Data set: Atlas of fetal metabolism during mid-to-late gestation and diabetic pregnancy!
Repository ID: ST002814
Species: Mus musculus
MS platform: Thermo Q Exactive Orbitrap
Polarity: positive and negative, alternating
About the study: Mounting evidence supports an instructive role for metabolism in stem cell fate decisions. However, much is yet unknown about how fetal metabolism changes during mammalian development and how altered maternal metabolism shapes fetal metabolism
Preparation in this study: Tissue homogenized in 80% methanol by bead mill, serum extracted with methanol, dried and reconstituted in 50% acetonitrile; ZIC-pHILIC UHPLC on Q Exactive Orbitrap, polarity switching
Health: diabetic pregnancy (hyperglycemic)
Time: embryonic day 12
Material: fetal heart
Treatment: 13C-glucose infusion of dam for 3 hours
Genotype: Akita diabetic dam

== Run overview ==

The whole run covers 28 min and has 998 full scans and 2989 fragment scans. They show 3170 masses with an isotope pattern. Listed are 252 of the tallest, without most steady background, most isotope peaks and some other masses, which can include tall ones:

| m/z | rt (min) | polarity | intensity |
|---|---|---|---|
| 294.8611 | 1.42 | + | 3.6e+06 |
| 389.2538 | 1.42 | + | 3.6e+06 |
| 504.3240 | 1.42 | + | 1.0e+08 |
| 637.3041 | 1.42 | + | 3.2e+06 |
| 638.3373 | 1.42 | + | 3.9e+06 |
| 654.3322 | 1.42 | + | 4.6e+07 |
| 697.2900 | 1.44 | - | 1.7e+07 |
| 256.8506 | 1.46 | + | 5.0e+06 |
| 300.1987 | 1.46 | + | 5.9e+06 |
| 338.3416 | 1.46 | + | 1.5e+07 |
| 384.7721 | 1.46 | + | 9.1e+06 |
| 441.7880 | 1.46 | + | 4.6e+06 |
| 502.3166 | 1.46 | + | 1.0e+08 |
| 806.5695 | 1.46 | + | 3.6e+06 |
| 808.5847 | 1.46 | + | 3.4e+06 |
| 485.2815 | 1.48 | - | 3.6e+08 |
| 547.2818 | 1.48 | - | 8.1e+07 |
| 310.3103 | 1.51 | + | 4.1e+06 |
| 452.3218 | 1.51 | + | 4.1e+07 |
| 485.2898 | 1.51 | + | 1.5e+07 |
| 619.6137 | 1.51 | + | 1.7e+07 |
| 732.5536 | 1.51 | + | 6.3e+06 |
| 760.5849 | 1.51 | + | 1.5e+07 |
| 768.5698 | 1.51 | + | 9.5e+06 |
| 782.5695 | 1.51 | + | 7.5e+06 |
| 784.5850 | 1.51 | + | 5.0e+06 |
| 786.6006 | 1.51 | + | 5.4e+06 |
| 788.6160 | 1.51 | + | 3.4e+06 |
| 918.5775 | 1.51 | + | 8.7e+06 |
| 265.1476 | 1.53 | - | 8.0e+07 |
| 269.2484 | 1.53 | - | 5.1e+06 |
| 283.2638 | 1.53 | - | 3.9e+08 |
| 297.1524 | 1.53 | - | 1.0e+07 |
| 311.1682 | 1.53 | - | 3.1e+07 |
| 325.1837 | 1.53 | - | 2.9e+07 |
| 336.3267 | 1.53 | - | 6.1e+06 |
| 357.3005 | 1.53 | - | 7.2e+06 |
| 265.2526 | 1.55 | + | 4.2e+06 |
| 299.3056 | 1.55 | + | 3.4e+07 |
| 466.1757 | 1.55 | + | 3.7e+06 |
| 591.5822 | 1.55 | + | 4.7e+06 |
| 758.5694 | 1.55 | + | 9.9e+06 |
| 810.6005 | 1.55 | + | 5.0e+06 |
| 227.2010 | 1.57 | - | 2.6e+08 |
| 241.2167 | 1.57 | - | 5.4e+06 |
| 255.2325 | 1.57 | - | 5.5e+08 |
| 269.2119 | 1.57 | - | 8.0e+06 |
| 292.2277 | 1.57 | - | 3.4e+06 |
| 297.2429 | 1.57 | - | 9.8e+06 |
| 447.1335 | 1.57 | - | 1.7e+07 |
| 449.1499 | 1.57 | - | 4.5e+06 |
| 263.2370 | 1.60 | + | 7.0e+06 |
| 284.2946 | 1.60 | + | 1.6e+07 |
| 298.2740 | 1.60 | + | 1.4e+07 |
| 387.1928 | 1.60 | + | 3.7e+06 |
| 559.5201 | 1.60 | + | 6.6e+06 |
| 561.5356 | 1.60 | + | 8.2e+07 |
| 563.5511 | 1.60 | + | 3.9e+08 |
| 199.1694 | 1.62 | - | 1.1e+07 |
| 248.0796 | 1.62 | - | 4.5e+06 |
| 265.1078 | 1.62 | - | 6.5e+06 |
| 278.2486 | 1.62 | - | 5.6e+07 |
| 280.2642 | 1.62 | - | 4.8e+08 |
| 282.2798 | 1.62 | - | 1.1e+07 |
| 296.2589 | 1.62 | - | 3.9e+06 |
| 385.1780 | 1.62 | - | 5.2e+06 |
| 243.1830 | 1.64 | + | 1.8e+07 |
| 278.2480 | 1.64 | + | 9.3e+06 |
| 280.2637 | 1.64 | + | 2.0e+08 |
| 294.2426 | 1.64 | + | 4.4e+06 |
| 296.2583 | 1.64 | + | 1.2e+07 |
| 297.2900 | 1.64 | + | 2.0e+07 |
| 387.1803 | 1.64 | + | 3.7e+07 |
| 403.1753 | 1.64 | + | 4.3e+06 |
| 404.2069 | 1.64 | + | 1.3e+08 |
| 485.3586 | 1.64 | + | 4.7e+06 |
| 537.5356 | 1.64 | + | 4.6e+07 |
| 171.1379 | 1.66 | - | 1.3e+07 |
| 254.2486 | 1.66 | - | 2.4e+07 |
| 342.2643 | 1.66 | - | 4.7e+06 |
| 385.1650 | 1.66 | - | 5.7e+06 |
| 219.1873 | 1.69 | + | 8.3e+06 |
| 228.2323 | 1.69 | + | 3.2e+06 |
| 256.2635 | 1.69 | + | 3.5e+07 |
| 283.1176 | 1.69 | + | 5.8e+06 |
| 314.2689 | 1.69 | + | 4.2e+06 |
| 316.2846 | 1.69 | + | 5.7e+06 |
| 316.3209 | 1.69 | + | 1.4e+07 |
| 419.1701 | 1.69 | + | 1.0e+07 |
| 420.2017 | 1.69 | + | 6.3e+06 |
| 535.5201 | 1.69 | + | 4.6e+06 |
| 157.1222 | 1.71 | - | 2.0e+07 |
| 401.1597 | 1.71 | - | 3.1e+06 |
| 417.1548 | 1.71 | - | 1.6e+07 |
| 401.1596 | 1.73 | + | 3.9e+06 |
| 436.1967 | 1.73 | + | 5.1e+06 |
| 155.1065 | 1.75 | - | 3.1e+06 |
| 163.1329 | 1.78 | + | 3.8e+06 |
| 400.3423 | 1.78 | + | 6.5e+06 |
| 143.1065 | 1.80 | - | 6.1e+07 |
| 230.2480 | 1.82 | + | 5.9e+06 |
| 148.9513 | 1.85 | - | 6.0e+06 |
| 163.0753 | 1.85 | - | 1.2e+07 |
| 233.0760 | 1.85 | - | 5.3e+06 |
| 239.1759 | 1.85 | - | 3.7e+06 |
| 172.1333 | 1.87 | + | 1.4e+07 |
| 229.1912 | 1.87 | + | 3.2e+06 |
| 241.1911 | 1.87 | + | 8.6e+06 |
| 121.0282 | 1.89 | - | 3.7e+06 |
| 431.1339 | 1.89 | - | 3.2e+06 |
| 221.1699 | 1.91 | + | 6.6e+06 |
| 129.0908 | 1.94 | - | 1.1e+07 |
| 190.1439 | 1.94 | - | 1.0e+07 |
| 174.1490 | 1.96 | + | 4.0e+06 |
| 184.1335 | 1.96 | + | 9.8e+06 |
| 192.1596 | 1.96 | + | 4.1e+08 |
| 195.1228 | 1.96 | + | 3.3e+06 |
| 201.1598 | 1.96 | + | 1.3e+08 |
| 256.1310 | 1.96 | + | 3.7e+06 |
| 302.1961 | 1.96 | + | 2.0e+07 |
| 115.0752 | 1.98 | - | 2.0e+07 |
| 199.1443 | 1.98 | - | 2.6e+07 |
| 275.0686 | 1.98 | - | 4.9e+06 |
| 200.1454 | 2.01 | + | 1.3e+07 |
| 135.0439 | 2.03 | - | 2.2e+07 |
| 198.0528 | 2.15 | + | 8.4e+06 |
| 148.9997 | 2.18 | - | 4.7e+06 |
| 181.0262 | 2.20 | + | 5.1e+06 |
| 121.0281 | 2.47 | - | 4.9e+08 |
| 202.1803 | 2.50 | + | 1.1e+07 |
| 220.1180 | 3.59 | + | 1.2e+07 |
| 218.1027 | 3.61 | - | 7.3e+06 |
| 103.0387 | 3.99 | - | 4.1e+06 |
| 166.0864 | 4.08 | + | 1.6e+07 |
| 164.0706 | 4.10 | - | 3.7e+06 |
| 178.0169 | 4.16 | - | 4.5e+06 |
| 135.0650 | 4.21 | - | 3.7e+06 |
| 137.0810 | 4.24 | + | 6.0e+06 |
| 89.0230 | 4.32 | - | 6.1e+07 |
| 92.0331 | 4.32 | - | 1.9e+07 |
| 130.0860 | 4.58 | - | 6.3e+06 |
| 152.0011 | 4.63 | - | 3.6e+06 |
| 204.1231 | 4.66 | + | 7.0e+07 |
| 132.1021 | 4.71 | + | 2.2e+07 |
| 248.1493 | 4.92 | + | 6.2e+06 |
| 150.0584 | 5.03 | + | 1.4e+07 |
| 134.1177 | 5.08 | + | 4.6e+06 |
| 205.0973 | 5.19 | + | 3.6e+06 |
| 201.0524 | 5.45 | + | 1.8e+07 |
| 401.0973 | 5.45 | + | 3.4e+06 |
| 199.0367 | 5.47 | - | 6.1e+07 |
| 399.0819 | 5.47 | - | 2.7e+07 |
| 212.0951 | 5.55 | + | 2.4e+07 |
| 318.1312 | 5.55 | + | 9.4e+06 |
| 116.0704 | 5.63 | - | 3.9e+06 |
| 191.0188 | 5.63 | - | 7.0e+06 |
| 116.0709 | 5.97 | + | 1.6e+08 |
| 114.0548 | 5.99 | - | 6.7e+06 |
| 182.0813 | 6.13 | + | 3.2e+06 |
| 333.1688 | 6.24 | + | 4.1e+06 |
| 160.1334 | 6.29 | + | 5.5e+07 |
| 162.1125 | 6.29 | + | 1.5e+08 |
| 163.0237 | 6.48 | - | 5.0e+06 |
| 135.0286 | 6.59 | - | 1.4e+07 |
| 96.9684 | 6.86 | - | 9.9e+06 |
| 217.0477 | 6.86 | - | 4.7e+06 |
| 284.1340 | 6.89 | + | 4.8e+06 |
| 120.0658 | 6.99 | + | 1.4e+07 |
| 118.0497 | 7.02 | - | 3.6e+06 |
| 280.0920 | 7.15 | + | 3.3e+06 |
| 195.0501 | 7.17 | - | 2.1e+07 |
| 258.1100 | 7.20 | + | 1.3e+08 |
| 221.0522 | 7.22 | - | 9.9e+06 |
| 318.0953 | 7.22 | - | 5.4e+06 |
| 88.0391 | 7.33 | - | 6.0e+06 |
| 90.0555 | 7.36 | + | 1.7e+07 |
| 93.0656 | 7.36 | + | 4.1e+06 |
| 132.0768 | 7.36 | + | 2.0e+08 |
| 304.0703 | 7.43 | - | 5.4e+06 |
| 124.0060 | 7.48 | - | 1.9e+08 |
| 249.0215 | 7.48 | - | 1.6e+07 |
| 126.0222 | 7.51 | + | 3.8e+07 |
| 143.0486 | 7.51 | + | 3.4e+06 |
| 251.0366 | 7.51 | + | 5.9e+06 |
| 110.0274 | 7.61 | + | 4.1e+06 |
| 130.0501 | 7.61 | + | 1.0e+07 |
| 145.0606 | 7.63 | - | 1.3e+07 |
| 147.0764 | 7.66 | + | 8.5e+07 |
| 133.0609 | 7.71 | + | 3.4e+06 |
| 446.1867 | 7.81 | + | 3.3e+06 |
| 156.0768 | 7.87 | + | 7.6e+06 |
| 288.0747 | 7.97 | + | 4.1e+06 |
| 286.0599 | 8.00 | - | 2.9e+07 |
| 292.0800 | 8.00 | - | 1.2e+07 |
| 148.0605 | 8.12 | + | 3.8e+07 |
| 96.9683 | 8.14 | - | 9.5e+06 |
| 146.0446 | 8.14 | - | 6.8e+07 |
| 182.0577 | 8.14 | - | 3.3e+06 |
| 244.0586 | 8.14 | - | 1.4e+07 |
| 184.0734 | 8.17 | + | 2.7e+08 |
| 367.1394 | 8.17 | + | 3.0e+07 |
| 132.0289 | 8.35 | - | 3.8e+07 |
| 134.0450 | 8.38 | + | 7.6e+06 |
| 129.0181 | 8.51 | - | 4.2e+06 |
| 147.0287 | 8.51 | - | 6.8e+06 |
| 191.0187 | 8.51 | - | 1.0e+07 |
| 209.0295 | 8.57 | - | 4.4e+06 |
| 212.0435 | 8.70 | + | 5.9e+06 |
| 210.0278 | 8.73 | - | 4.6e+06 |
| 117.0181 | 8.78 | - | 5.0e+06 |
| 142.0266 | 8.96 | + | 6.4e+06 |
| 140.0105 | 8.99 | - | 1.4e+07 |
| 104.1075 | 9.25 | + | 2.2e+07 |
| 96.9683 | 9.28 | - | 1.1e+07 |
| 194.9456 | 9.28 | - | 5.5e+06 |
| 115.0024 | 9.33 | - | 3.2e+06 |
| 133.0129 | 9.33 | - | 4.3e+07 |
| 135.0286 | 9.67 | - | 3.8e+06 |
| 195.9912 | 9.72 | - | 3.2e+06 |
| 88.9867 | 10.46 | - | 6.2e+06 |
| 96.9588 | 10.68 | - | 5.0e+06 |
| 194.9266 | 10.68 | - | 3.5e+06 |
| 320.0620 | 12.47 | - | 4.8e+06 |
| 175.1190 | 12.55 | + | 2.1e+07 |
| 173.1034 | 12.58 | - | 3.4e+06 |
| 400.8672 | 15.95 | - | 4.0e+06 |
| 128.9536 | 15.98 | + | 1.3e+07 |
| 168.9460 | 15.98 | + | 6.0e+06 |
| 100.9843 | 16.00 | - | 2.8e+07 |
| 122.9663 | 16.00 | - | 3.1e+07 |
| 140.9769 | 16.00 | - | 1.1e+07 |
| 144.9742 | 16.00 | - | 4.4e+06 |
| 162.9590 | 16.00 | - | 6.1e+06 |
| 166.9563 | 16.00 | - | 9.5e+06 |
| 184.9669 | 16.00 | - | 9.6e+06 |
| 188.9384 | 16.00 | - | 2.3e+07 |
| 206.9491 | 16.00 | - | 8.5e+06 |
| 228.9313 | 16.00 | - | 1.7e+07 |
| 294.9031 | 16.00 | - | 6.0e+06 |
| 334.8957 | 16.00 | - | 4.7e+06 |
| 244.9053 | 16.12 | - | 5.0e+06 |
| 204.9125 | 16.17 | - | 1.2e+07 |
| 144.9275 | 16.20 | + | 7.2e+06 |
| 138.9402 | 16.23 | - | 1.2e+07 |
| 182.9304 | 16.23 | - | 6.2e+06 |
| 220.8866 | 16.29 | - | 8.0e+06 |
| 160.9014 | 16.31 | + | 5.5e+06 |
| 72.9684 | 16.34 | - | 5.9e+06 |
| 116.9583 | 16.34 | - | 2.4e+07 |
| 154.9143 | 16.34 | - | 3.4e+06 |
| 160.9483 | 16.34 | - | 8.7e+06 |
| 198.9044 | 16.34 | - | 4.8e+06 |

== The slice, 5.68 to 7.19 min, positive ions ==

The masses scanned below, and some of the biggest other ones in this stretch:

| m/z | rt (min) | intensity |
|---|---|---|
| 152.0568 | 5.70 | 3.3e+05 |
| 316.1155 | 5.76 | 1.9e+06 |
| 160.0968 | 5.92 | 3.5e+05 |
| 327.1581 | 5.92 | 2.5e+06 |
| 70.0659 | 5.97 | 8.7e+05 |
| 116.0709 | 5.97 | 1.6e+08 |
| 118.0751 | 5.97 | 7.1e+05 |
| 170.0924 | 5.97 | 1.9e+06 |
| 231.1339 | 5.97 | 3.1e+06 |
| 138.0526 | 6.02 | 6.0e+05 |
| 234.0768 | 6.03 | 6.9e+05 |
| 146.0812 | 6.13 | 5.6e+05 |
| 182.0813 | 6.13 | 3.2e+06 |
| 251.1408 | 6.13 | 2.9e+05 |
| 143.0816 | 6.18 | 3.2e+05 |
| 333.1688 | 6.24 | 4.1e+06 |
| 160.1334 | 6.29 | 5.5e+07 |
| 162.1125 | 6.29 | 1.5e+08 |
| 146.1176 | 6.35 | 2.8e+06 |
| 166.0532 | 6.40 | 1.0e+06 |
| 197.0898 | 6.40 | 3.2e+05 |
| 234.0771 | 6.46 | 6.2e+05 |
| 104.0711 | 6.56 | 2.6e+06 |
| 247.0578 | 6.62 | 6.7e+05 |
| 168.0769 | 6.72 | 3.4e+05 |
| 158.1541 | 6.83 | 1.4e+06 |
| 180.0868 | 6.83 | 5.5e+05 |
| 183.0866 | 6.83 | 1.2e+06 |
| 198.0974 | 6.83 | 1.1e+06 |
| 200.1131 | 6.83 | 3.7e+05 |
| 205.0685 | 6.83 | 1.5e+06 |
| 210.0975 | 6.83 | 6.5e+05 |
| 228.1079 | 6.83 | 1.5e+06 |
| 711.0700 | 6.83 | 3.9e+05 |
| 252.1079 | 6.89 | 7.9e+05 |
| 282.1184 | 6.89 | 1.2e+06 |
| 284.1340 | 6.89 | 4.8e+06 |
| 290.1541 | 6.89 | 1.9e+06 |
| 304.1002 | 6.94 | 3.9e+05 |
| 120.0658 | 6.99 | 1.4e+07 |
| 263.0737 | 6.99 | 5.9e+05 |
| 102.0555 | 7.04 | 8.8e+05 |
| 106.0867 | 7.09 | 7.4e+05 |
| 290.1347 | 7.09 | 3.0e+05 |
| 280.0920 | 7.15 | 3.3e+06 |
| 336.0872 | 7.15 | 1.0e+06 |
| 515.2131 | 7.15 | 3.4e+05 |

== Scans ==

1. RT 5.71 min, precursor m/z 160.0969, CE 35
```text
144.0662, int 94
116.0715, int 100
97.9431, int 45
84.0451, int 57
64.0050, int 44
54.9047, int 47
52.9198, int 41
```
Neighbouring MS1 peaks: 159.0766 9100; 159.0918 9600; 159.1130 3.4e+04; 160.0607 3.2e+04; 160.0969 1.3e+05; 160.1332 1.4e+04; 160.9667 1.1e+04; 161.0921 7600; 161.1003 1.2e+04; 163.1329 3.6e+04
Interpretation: The ion is C7H14NO3+.
Annotated peaks: 84.0451 C4H6NO+ | 116.0715 C5H10NO2+ | 144.0662 C6H10NO3+

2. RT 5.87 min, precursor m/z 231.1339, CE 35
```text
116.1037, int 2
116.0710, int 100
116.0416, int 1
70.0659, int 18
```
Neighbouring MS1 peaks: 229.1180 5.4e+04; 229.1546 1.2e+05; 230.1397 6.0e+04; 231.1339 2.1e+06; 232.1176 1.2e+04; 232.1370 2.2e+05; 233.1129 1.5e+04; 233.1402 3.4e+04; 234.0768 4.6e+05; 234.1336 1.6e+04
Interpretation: The ion is C10H19N2O4+.
Annotated peaks: 70.0659 C4H8N+ | 116.0710 C5H10NO2+

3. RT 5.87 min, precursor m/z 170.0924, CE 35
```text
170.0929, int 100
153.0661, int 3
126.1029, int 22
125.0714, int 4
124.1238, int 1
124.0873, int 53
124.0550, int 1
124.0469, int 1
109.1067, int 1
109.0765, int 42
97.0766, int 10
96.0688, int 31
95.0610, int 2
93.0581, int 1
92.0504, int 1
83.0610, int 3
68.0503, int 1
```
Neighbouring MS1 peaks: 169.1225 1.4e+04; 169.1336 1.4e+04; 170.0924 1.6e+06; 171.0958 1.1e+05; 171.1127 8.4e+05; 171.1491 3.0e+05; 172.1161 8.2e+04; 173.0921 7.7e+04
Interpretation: C7H11N3O2, seen as [M+H]+. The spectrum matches 3-methylhistidine, Cn1cncc1CC(N)C(=O)O (MSI level 2). Could also be 1-Methyl-L-histidine (Cn1cnc(CC(N)C(=O)O)c1).
Annotated peaks: 68.0503 C4H6N+ | 83.0610 C4H7N2+ | 95.0610 C5H7N2+ | 97.0766 C5H9N2+ | 109.0765 C6H9N2+ | 124.0873 C6H10N3+ | 125.0714 C6H9N2O+ | 126.1029 C6H12N3+ | 153.0661 C7H9N2O2+ | 170.0929 C7H12N3O2+ precursor

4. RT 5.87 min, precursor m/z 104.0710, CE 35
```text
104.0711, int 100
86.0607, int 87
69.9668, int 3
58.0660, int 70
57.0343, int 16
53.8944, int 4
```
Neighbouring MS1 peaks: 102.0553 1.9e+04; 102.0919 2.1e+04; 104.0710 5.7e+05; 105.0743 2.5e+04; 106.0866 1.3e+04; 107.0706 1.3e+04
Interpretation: Tentatively 3-aminoisobutanoic acid, CC(CN)C(=O)O (C4H9NO2, [M+H]+).
Annotated peaks: 57.0343 C3H5O+ | 58.0660 C3H8N+ | 86.0607 C4H8NO+ | 104.0711 C4H10NO2+ precursor
Possible structures for C4H9NO2 [M+H]+ (probability): 0.69 3-aminoisobutanoic acid, CC(CN)C(=O)O | 0.31 none of these

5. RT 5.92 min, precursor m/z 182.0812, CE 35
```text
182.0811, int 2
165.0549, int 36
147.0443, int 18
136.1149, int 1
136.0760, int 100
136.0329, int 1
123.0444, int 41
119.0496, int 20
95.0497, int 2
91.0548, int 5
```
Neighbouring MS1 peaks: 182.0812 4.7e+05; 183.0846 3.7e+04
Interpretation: Level 2: Tyrosine | C9H11NO3 | [M+H]+ | NC(Cc1ccc(O)cc1)C(=O)O.
Annotated peaks: 91.0548 C7H7+ | 95.0497 C6H7O+ | 119.0496 C8H7O+ | 123.0444 C7H7O2+ | 136.0760 C8H10NO+ | 147.0443 C9H7O2+ | 165.0549 C9H9O3+ | 182.0811 C9H12NO3+ precursor

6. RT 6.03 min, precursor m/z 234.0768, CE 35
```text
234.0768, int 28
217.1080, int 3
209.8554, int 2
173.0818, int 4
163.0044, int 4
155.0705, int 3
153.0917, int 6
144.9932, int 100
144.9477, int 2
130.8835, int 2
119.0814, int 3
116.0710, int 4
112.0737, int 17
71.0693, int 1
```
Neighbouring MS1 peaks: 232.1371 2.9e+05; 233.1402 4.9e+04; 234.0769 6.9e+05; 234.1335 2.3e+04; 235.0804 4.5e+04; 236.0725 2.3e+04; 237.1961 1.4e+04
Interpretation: Tentatively C[N+](C)(CCO)CCCS(=O)(=O)[O-] (C7H17NO4S, [M+Na]+). Class: Organic sulfonic acids and derivatives.
Annotated peaks: 112.0737 C4H11NNaO+ | 116.0710 C5H10NO2+ | 144.9932 C3H6NaO3S+ | 234.0768 C7H17NNaO4S+ precursor
Possible structures for C7H17NO4S [M+Na]+ (probability): 0.57 C[N+](C)(CCO)CCCS(=O)(=O)[O-] | 0.43 none of these

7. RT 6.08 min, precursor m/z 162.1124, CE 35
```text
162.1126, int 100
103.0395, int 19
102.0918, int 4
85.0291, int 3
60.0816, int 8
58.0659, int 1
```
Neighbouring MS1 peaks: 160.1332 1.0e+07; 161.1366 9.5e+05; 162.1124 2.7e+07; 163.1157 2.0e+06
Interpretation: The ion is C7H16NO3+.
Annotated peaks: 60.0816 C3H10N+ | 85.0291 C4H5O2+ | 102.0918 C5H12NO+ | 103.0395 C4H7O3+ | 162.1126 C7H16NO3+ precursor

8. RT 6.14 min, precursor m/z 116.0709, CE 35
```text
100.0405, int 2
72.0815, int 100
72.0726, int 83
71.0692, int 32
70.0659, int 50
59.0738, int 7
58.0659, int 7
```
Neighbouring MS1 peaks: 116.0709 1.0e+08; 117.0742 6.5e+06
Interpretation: Tentatively Proline, O=C(O)C1CCCN1 (C5H9NO2, [M+H]+).
Annotated peaks: 58.0659 C3H8N+ | 70.0659 C4H8N+ | 72.0815 C4H10N+
Possible structures for C5H9NO2 [M+H]+ (probability): 0.62 Proline, O=C(O)C1CCCN1 | 0.38 none of these

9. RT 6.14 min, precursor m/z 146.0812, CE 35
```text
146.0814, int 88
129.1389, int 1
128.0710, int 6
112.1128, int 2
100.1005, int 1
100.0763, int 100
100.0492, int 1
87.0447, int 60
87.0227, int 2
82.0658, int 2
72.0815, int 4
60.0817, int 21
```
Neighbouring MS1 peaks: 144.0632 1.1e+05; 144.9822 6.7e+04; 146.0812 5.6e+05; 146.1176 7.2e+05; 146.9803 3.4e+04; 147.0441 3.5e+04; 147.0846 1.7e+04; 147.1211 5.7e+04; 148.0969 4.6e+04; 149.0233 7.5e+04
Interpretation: C6H12NO3+; most likely C6H11NO3 as [M+H]+. No structure assigned.
Annotated peaks: 60.0817 C3H10N+ | 87.0447 C4H7O2+ | 100.0763 C5H10NO+ | 128.0710 C6H10NO2+ | 146.0814 C6H12NO3+ precursor
Possible structures for C6H11NO3 [M+H]+ (probability): 0.11 CN1CC(O)CC1C(=O)O | 0.03 O=C(O)C1CCC(O)CN1 | 0.86 none of these

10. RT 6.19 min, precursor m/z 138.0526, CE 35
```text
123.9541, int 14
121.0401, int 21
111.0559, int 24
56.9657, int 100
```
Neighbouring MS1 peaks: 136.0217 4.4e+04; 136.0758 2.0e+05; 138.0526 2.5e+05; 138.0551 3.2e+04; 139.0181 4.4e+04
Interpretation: Elutes with scan 8, and together they fit one molecule, C5H9NO2, as [M+H]+ there and [M+Na]+ here. The ion is then C5H9NNaO2+.

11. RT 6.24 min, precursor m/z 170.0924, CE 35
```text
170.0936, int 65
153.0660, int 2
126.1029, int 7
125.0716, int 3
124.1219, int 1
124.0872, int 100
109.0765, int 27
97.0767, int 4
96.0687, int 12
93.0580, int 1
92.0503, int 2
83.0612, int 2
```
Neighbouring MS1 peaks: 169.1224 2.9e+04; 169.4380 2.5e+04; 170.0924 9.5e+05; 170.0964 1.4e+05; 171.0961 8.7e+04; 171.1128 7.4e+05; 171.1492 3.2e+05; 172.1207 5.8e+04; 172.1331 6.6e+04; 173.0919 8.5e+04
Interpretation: [M+H]+ of C7H11N3O2, probably 1-Methyl-L-histidine, Cn1cnc(CC(N)C(=O)O)c1.
Annotated peaks: 109.0765 C6H9N2+ | 124.0872 C6H10N3+ | 126.1029 C6H12N3+ | 170.0936 C7H12N3O2+ precursor
Possible structures for C7H11N3O2 [M+H]+ (probability): 0.78 1-Methyl-L-histidine, Cn1cnc(CC(N)C(=O)O)c1 | 0.04 3-methylhistidine, Cn1cncc1CC(N)C(=O)O | 0.18 none of these

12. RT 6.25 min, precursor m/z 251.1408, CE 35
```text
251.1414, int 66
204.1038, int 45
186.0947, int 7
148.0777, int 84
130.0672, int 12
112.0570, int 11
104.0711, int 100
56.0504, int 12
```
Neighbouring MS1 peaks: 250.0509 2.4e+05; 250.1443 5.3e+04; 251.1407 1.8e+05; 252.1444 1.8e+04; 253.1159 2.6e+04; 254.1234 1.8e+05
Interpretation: Small ions: 104.0711 C4H10NO2+, 56.0504 C3H6N+. No formula scored well. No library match.

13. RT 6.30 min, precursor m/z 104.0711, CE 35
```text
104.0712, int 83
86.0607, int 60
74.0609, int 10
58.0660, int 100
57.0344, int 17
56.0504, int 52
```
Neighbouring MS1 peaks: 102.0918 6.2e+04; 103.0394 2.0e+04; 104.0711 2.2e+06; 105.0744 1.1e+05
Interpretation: C4H10NO2+; most likely C4H9NO2 as [M+H]+. No structure assigned.
Annotated peaks: 56.0504 C3H6N+ | 57.0344 C3H5O+ | 58.0660 C3H8N+ | 74.0609 C3H8NO+ | 86.0607 C4H8NO+ | 104.0712 C4H10NO2+ precursor
Possible structures for C4H9NO2 [M+H]+ (probability): 0.12 2-(aminomethyl)-3-hydroxypropanal, NCC(C=O)CO | 0.08 3-hydroxy-2-(methylamino)propanal, CNC(C=O)CO | 0.06 3-iminobutane-1,2-diol, CC(=N)C(O)CO | 0.05 3-aminoisobutanoic acid, CC(CN)C(=O)O | 0.69 none of these

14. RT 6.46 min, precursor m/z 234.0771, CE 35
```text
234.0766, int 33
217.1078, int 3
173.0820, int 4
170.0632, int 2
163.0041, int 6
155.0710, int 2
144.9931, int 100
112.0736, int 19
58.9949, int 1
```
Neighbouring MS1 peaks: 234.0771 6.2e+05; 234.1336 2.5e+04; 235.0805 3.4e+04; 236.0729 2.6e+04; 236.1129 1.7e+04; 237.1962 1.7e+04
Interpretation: Tentatively C[N+](C)(CCO)CCCS(=O)(=O)[O-] (C7H17NO4S, [M+Na]+).
Annotated peaks: 112.0736 C4H11NNaO+ | 144.9931 C3H6NaO3S+ | 163.0041 C3H8NaO4S+ | 234.0766 C7H17NNaO4S+ precursor
Possible structures for C7H17NO4S [M+Na]+ (probability): 0.58 C[N+](C)(CCO)CCCS(=O)(=O)[O-] | 0.42 none of these

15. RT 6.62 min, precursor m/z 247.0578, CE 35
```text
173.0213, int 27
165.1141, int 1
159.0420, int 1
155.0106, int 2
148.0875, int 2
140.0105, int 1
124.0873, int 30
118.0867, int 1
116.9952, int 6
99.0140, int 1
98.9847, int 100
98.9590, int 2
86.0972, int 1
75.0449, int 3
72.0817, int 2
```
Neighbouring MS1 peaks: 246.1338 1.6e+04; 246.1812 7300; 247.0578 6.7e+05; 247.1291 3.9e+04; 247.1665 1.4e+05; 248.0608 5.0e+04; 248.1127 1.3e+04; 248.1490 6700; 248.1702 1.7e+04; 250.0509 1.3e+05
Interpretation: [M+H]+ of C6H15O8P, probably glycero-3-phospho-(1'-glycerol), O=P(O)(OCC(O)CO)OCC(O)CO.
Annotated peaks: 98.9847 H4O4P+ | 173.0213 C3H10O6P+
Possible structures for C6H15O8P [M+H]+ (probability): 0.70 glycero-3-phospho-(1'-glycerol), O=P(O)(OCC(O)CO)OCC(O)CO | 0.04 O=P(O)(OCC(O)CO)OC(CO)CO | 0.26 none of these

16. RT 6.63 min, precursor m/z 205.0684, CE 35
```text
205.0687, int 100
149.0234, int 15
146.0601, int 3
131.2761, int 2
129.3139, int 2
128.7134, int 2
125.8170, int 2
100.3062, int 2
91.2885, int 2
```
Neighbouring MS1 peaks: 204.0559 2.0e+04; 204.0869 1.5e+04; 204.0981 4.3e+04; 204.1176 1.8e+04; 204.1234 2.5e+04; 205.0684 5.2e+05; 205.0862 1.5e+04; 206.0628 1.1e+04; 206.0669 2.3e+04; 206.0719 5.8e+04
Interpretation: Ion formula probably C6H14NaO6+. Another ion of the same compound would help confirm this.

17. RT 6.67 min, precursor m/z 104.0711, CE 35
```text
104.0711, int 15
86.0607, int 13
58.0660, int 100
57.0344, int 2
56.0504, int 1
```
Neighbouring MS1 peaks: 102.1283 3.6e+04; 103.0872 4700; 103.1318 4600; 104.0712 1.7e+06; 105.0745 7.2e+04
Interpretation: [M+H]+ of C4H9NO2, probably 3-aminoisobutanoic acid, CC(CN)C(=O)O.
Annotated peaks: 58.0660 C3H8N+ | 86.0607 C4H8NO+ | 104.0711 C4H10NO2+ precursor
Possible structures for C4H9NO2 [M+H]+ (probability): 0.70 3-aminoisobutanoic acid, CC(CN)C(=O)O | 0.30 none of these

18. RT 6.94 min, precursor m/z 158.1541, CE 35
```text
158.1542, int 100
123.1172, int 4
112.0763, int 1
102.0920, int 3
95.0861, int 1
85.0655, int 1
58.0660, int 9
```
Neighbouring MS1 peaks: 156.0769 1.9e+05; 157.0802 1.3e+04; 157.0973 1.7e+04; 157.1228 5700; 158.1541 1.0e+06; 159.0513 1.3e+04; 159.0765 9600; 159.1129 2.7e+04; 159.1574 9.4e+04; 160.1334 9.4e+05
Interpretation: [M+H]+ of C9H19NO, probably 2,2,6,6-Tetramethyl-4-piperidinol, CC1(C)CC(O)CC(C)(C)N1.
Annotated peaks: 58.0660 C3H8N+ | 85.0655 C5H9O+ | 95.0861 C7H11+ | 102.0920 C5H12NO+ | 123.1172 C9H15+ | 158.1542 C9H20NO+ precursor
Possible structures for C9H19NO [M+H]+ (probability): 0.76 2,2,6,6-Tetramethyl-4-piperidinol, CC1(C)CC(O)CC(C)(C)N1 | 0.24 none of these

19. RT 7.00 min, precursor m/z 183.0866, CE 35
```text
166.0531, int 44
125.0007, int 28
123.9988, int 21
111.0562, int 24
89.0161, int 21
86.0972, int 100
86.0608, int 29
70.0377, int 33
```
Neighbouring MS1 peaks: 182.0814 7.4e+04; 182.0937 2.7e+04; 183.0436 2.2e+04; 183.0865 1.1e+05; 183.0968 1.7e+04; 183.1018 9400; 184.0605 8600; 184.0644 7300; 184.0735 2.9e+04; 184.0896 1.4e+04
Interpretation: This mass peaks at the same time as that of scan 16, and together they fit one molecule, C6H14O6, as [M+Na]+ there and [M+H]+ here. From this scan alone: Small ions: 111.0562 C5H7N2O+, 86.0608 C4H8NO+. No formula scored well. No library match.

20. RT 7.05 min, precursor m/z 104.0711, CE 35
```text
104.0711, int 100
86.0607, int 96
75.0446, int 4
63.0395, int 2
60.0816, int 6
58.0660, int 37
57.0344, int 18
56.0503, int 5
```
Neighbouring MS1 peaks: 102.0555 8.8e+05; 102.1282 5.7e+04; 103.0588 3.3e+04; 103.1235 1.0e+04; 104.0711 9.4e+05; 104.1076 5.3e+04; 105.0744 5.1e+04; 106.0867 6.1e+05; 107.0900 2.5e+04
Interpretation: [M+H]+ of C4H9NO2; probably 3-aminoisobutanoic acid, CC(CN)C(=O)O or a near isomer. Class: Carboxylic acids and derivatives.
Annotated peaks: 56.0503 C3H6N+ | 57.0344 C3H5O+ | 58.0660 C3H8N+ | 60.0816 C3H10N+ | 86.0607 C4H8NO+ | 104.0711 C4H10NO2+ precursor
Possible structures for C4H9NO2 [M+H]+ (probability): 0.46 3-aminoisobutanoic acid, CC(CN)C(=O)O | 0.54 none of these

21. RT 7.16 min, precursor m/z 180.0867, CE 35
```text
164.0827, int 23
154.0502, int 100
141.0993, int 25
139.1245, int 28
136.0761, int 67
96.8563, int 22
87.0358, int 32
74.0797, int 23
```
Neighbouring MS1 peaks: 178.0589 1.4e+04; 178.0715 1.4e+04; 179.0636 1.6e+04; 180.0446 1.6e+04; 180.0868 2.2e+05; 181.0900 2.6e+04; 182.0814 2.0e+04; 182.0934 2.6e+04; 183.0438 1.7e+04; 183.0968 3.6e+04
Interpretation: Ion formula probably C6H14NO5+. Much of the strong signal is not assigned to this ion.

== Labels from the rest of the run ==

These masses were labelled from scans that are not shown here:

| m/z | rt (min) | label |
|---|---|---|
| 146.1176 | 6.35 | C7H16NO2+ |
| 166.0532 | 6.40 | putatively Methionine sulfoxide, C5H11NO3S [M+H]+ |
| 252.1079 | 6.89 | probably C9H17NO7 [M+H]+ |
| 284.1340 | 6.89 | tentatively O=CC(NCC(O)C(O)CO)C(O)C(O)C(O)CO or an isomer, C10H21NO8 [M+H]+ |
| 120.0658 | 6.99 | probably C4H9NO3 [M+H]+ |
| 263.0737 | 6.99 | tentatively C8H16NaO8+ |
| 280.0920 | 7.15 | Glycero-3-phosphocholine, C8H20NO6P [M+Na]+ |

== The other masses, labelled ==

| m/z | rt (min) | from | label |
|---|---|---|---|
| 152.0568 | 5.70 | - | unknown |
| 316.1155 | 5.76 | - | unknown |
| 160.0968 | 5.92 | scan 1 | C7H14NO3+ |
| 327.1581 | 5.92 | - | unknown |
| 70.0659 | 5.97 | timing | probably an in-source fragment of the molecule that gives 116.0709 (tentatively Proline) |
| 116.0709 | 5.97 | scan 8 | tentatively Proline, C5H9NO2 [M+H]+ |
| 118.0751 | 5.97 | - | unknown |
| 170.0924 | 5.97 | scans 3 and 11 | putatively 3-methylhistidine or an isomer, C7H11N3O2 [M+H]+ |
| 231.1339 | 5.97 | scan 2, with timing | probably [2M+H]+ of the molecule that gives 116.0709 (tentatively Proline) |
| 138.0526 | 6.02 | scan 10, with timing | probably [M+Na]+ of the molecule that gives 116.0709 (tentatively Proline) |
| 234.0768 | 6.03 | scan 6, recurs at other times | tentatively C[N+](C)(CCO)CCCS(=O)(=O)[O-], C7H17NO4S [M+Na]+, usually a lab contaminant (perhaps background, or a peak's tail) |
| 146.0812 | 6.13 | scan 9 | probably C6H11NO3 [M+H]+ |
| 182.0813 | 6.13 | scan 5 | putatively Tyrosine, C9H11NO3 [M+H]+ |
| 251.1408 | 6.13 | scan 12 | unknown |
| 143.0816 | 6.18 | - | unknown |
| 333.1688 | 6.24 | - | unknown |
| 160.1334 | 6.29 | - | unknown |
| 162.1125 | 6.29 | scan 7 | C7H16NO3+ |
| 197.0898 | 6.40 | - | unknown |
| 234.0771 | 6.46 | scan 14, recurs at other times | tentatively C[N+](C)(CCO)CCCS(=O)(=O)[O-], C7H17NO4S [M+Na]+, usually a lab contaminant (perhaps background, or a peak's tail) |
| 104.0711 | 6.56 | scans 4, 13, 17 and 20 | likely 3-aminoisobutanoic acid, C4H9NO2 [M+H]+ |
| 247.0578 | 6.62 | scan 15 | likely glycero-3-phospho-(1'-glycerol), C6H15O8P [M+H]+ |
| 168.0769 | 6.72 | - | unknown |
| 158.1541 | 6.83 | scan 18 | likely 2,2,6,6-Tetramethyl-4-piperidinol, C9H19NO [M+H]+, usually a lab contaminant |
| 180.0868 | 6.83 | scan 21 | tentatively C6H14NO5+ (the spectrum may be mixed) |
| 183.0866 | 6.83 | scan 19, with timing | probably [M+H]+ of the molecule that gives 205.0685 (tentatively C6H14O6) |
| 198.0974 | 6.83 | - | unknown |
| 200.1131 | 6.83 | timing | probably [M+NH4]+ of the molecule that gives 205.0685 (tentatively C6H14O6) |
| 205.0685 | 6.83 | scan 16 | tentatively C6H14NaO6+, which with 183.0866 and 200.1131 fits [M+Na]+ of C6H14O6 |
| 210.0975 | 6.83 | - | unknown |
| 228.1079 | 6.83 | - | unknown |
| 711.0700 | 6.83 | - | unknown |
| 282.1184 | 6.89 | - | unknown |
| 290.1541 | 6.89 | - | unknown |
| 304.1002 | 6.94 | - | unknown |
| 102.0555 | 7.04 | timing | probably [M+H-H2O]+ of the molecule that gives 120.0658 (C4H9NO3) |
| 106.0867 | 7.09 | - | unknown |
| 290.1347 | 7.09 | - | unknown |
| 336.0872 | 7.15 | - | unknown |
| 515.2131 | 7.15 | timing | probably [2M+H]+ of the molecule that gives 280.0920 (Glycero-3-phosphocholine) |

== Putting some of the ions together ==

- At 5.97 min, 4 masses probably come from one molecule, tentatively Proline (C5H9NO2): 116.0709 [M+H]+, 138.0526 [M+Na]+, 231.1339 [2M+H]+ and 70.0659 fragment.
- At 6.83 min, 3 masses probably come from one molecule, C6H14O6: 205.0685 [M+Na]+, 183.0866 [M+H]+ and 200.1131 [M+NH4]+.
- At 6.99 min, 2 masses probably come from one molecule, C4H9NO3: 120.0658 [M+H]+ and 102.0555 [M+H-H2O]+.
- At 7.15 min, 2 masses probably come from one molecule, Glycero-3-phosphocholine (C8H20NO6P): 280.0920 [M+Na]+ and 515.2131 [2M+H]+.